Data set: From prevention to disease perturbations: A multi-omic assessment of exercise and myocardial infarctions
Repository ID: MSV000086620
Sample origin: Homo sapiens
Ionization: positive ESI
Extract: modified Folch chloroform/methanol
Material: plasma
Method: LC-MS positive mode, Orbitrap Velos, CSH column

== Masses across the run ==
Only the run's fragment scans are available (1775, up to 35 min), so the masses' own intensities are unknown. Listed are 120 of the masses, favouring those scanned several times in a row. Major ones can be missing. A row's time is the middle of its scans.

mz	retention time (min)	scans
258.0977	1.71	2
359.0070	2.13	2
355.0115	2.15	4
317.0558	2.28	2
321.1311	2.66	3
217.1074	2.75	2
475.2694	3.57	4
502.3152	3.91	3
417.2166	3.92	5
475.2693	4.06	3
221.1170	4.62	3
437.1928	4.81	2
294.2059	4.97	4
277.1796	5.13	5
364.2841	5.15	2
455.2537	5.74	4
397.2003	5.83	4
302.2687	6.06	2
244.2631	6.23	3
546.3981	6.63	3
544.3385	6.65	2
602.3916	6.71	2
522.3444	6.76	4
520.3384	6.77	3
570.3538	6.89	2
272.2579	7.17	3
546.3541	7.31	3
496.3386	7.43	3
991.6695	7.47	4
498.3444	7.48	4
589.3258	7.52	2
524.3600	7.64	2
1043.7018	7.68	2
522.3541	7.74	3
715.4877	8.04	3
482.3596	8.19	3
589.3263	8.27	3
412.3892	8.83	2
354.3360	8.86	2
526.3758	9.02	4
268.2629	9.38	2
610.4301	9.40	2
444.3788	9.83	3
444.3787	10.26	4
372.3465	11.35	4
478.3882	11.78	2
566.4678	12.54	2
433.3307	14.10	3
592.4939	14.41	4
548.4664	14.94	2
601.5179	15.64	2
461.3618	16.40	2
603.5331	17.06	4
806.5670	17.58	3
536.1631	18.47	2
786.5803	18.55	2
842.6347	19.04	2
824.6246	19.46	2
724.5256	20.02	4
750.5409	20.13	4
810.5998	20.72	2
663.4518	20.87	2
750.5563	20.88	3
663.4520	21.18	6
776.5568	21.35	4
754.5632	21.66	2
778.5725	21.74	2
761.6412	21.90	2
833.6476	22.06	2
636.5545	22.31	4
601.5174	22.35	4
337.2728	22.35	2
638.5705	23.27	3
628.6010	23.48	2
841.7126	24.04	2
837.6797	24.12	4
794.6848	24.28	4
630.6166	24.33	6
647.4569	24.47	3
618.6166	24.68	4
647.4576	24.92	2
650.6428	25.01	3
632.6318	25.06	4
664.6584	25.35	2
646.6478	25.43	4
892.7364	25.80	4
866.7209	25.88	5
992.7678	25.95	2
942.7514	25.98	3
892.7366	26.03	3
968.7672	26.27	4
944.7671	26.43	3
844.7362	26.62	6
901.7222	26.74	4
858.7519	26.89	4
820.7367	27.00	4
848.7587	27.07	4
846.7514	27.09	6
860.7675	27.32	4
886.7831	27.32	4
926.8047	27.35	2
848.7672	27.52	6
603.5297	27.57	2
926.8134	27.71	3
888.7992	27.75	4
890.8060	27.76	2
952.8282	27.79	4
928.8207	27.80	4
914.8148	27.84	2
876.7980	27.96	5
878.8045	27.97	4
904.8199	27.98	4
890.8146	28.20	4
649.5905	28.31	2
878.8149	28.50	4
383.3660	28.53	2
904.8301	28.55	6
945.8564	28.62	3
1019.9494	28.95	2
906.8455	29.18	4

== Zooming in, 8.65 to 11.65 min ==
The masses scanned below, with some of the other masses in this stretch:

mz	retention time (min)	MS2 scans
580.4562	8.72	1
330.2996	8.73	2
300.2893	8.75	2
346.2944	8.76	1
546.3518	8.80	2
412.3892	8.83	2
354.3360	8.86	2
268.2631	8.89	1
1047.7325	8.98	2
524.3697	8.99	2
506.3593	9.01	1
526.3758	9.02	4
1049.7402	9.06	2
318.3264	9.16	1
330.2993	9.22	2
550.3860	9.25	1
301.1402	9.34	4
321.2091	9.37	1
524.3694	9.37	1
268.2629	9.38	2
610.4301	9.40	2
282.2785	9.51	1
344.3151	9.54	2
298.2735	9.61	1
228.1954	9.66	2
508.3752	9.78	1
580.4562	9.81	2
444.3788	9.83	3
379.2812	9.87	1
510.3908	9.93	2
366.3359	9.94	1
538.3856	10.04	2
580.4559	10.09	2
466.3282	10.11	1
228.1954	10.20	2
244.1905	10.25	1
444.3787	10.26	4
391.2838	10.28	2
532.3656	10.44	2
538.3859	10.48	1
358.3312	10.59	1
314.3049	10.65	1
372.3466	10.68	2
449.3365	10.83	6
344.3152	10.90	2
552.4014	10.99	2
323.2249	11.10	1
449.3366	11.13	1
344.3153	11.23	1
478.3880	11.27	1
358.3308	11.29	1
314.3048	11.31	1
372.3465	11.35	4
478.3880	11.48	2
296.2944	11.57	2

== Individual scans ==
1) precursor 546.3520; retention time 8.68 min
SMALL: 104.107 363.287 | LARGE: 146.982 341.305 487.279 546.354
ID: Probably LPC 18:0, C26H54NO7P, as [M+Na]+. (p = 0.74).
Peak assignments:
  546.354 C26H54NNaO7P+ precursor
  487.279 C23H45NaO7P+
  341.305 C21H41O3+
  146.982 C2H5NaO4P+
  104.107 C5H14NO+

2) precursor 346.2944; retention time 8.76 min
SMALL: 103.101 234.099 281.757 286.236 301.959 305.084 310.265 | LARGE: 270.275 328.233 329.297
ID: Tentative composition C19H40NO4+.

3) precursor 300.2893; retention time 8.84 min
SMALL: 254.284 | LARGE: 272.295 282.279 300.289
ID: Likely formula C18H37NO2 ([M+H]+, ion C18H38NO2+). (p = 0.77).
Peak assignments:
  300.289 C18H38NO2+ precursor
  282.279 C18H36NO+
  272.295 C17H38NO+

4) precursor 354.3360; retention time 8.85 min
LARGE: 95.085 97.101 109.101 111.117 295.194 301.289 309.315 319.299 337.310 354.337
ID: Likely formula C22H43NO2 ([M+H]+, ion C22H44NO2+). (p = 0.70).
Peak assignments:
  354.337 C22H44NO2+ precursor
  337.310 C22H41O2+
  319.299 C22H39O+
  309.315 C21H41O+
  301.289 C22H37+
  111.117 C8H15+
  109.101 C8H13+
  97.101 C7H13+
  95.085 C7H11+

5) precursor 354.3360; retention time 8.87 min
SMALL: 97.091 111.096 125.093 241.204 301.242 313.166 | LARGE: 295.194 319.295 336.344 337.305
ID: The ion is C22H44NO2+. A better scan would help confirm this.

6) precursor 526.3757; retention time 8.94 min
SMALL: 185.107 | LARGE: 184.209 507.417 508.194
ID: Tentative composition C26H55NO7P+. The selected precursor is its M+2 isotope peak.

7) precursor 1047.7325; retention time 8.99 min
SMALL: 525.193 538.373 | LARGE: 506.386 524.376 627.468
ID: The ion is C52H109N2O14P2+. A better scan would help confirm this. Much of the strong signal is not assigned to this ion.

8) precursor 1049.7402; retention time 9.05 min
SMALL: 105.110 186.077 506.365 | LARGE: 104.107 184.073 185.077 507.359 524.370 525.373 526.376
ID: Tentative composition C52H109N2O14P2+. The selected precursor is its M+2 isotope peak. (p = 0.89)

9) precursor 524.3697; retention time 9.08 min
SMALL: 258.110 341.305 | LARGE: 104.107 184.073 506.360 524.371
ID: Fragments are those of a lysophosphatidylcholine. Mass fits LPC 18:0, C26H54NO7P, as [M+H]+. Branching and the place of the chain on the backbone are not determined.
Peak assignments:
  524.371 C26H55NO7P+ precursor
  506.360 C26H53NO6P+
  184.073 C5H15NO4P+
  104.107 C5H14NO+

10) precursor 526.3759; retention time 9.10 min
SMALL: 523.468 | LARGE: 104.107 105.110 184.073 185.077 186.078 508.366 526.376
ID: The ion is C26H55NO7P+. (p = 0.95) Class: Glycerophospholipids. The selected precursor is its M+2 isotope peak.

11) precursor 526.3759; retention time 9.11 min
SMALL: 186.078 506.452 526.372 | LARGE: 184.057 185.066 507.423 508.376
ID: Tentative composition C26H55NO7P+. The selected precursor is its M+2 isotope peak.

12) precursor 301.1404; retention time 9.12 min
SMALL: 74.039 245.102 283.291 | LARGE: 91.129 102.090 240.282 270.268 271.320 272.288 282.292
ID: Tentative composition C16H22NaO4+. A better scan would help confirm this. Much of the strong signal is not assigned to this ion.

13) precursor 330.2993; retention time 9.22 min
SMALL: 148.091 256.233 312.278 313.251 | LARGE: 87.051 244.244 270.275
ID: Tentative composition C19H40NO3+. Much of the strong signal is not assigned to this ion.

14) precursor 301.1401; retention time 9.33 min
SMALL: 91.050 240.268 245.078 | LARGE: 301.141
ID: Likely formula C16H22O4 ([M+Na]+, ion C16H22NaO4+).

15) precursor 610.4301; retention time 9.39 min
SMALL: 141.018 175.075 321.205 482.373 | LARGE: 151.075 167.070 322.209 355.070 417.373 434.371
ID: Likely formula C34H56O8 ([M+NH4]+, ion C34H60NO8+). (p = 0.89). Class: Prenol lipids.
Peak assignments:
  417.373 C28H49O2+
  321.205 C19H29O4+
  175.075 C11H11O2+
  167.070 C9H11O3+
  151.075 C9H11O2+
  141.018 C6H5O4+
Structure candidates for C34H56O8 [M+NH4]+, most likely first:
  Cc1c(OC2OC(C(=O)O)C(O)C(O)C2O)cc2c(c1C)OC(C)(CCCC(C)CCCC(C)CCCC(C)C)CC2 (in silico): 0.14
  other: 0.86

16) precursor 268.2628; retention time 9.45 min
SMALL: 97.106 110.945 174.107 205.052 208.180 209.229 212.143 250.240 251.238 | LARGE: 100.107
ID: Tentative composition C17H34NO+.

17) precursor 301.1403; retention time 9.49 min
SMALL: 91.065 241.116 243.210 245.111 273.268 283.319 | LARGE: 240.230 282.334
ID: Tentative composition C16H22NaO4+. A better scan would help confirm this.

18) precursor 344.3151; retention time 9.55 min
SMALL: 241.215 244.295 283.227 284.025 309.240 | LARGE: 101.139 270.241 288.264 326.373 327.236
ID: The ion is C20H42NO3+.

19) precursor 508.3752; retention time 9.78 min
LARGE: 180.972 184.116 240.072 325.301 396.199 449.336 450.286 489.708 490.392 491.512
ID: Tentative composition C26H55NO6P+. A better scan would help confirm this.

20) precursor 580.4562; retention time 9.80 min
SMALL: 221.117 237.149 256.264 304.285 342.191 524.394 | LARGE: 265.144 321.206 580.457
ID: Tentative composition C34H62NO6+. A better scan would help confirm this. (p = 0.68).
Peak assignments:
  580.457 C34H62NO6+ precursor
  321.206 C19H29O4+
  304.285 C17H38NO3+
  265.144 C15H21O4+
  237.149 C14H21O3+
  221.117 C13H17O3+

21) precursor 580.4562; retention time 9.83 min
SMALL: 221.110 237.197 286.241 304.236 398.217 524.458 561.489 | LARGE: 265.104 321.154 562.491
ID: Tentative composition C34H62NO6+. A better scan would help confirm this. Much of the strong signal is not assigned to this ion.

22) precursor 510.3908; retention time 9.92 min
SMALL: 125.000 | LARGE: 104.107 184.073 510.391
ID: Probably LPC O-18:0, C26H56NO6P, as [M+H]+. (p = 0.75).
Peak assignments:
  510.391 C26H57NO6P+ precursor
  184.073 C5H15NO4P+
  104.107 C5H14NO+

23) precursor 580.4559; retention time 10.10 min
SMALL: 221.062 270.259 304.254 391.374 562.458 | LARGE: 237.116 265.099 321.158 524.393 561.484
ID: Tentative composition C34H62NO6+. A better scan would help confirm this.

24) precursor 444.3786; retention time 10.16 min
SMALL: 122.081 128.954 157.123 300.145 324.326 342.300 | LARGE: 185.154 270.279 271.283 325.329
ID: Fragments with one fitting formula: 157.123 C9H17O2+. Formula candidates: C24H50N3O4+, score 0.46.

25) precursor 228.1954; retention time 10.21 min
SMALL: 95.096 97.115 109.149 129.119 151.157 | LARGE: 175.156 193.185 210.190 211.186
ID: Tentative composition C13H26NO2+. A better scan would help confirm this. Much of the strong signal is not assigned to this ion.

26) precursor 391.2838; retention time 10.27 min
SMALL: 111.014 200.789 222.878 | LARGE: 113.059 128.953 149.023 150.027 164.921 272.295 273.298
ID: Tentative composition C24H39O4+. A better scan would help confirm this. Much of the strong signal is not assigned to this ion.

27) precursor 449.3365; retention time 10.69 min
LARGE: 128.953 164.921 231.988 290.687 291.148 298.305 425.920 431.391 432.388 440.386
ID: Tentative composition C26H45N2O4+. A better scan would help confirm this.

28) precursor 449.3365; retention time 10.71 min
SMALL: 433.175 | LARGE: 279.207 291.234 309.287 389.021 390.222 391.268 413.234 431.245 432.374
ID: Tentative composition C26H45N2O4+. A better scan would help confirm this. Much of the strong signal is not assigned to this ion.

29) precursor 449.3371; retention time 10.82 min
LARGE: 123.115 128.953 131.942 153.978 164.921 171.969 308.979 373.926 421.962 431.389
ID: Tentative composition C26H45N2O4+. A better scan would help confirm this.

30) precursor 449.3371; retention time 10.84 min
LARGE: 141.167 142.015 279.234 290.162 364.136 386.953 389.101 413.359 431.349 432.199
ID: Tentative composition C26H45N2O4+. A better scan would help confirm this. Much of the strong signal is not assigned to this ion.

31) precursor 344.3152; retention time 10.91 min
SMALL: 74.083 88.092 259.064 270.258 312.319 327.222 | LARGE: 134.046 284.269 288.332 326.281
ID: Tentative composition C20H42NO3+. A better scan would help confirm this.

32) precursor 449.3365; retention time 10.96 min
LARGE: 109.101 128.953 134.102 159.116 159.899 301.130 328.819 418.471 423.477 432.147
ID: Tentative composition C26H45N2O4+. A better scan would help confirm this.

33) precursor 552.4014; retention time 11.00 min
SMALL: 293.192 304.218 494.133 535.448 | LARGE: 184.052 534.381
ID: Tentative composition C28H59NO7P+. Much of the strong signal is not assigned to this ion.

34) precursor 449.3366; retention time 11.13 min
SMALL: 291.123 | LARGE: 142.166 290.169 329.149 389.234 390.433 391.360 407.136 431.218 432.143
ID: Tentative composition C26H45N2O4+. A better scan would help confirm this. Much of the strong signal is not assigned to this ion.

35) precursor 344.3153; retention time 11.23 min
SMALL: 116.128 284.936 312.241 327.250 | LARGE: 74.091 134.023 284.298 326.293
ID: Tentative composition C20H42NO3+.

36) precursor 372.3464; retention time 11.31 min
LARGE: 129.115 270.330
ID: Tentative composition C22H46NO3+. A better scan would help confirm this.

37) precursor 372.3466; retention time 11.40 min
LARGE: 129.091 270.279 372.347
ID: The ion is C22H46NO3+. A better scan would help confirm this. (p = 0.92).
Peak assignments:
  372.347 C22H46NO3+ precursor
  270.279 C17H36NO+
  129.091 C7H13O2+

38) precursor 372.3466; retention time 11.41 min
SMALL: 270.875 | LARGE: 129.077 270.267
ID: Tentative composition C22H46NO3+. A better scan would help confirm this. Much of the strong signal is not assigned to this ion.

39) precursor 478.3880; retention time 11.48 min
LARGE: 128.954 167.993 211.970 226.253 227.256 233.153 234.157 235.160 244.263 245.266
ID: Tentative composition C29H52NO4+. A better scan would help confirm this.

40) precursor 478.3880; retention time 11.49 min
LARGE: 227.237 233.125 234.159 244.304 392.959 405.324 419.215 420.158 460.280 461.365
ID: Tentative composition C29H52NO4+. A better scan would help confirm this. Much of the strong signal is not assigned to this ion.

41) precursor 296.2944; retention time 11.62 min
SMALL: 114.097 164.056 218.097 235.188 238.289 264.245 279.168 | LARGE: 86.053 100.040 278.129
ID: Tentative composition C19H38NO+. A better scan would help confirm this.

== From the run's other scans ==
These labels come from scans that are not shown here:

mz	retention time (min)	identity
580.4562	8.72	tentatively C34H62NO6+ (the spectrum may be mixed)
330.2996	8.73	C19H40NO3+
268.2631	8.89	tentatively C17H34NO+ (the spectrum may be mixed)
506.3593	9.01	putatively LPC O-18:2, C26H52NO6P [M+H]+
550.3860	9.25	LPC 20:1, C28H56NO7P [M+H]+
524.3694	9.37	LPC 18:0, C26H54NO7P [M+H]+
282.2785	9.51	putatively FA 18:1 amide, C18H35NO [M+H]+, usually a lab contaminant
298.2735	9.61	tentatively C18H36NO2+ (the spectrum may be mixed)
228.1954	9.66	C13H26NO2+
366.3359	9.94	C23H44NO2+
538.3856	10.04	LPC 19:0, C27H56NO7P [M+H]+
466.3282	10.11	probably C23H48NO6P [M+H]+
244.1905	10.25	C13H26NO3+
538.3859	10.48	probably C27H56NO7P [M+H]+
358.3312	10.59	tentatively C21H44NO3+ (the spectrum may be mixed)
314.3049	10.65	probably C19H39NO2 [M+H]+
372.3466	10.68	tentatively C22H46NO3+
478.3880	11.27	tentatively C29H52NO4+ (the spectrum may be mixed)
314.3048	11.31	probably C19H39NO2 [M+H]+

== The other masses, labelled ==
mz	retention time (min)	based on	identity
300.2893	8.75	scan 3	probably C18H37NO2 [M+H]+
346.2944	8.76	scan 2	tentatively C19H40NO4+
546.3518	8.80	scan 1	likely LPC 18:0, C26H54NO7P [M+Na]+
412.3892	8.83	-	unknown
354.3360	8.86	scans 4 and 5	probably C22H43NO2 [M+H]+
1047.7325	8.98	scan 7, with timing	probably [2M+H]+ of the molecule that gives 524.3697 (LPC 18:0)
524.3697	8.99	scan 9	LPC 18:0, C26H54NO7P [M+H]+
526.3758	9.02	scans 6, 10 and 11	perhaps an isotope peak of C26H55NO7P+
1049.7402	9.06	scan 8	perhaps an isotope peak of C52H109N2O14P2+
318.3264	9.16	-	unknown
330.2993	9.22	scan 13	tentatively C19H40NO3+ (the spectrum may be mixed)
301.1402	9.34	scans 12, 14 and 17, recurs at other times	probably C16H22O4 [M+Na]+ (perhaps background, or a peak's tail)
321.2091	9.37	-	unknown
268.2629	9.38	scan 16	tentatively C17H34NO+
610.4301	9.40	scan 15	probably C34H56O8 [M+NH4]+
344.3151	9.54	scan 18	probably C20H42NO3+
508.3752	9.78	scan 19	tentatively C26H55NO6P+
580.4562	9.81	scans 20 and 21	tentatively C34H62NO6+
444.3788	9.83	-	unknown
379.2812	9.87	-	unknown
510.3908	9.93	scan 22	likely LPC O-18:0, C26H56NO6P [M+H]+
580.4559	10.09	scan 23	tentatively C34H62NO6+
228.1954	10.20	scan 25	tentatively C13H26NO2+ (the spectrum may be mixed)
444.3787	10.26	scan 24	unknown
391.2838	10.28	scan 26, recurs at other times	tentatively C24H39O4+ (the spectrum may be mixed) (perhaps background, or a peak's tail)
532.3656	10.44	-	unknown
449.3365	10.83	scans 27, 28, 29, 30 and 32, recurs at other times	tentatively C26H45N2O4+ (perhaps background, or a peak's tail)
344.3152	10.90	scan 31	tentatively C20H42NO3+
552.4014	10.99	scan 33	tentatively C28H59NO7P+ (the spectrum may be mixed)
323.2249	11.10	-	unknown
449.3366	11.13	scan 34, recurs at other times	tentatively C26H45N2O4+ (the spectrum may be mixed) (perhaps background, or a peak's tail)
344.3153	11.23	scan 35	tentatively C20H42NO3+
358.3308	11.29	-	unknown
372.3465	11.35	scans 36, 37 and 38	tentatively C22H46NO3+
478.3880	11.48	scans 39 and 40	tentatively C29H52NO4+
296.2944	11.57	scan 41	tentatively C19H38NO+

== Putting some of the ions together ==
- At 8.99 min, 2 masses probably come from one molecule, LPC 18:0 (C26H54NO7P): 524.3697 [M+H]+ and 1047.7325 [2M+H]+.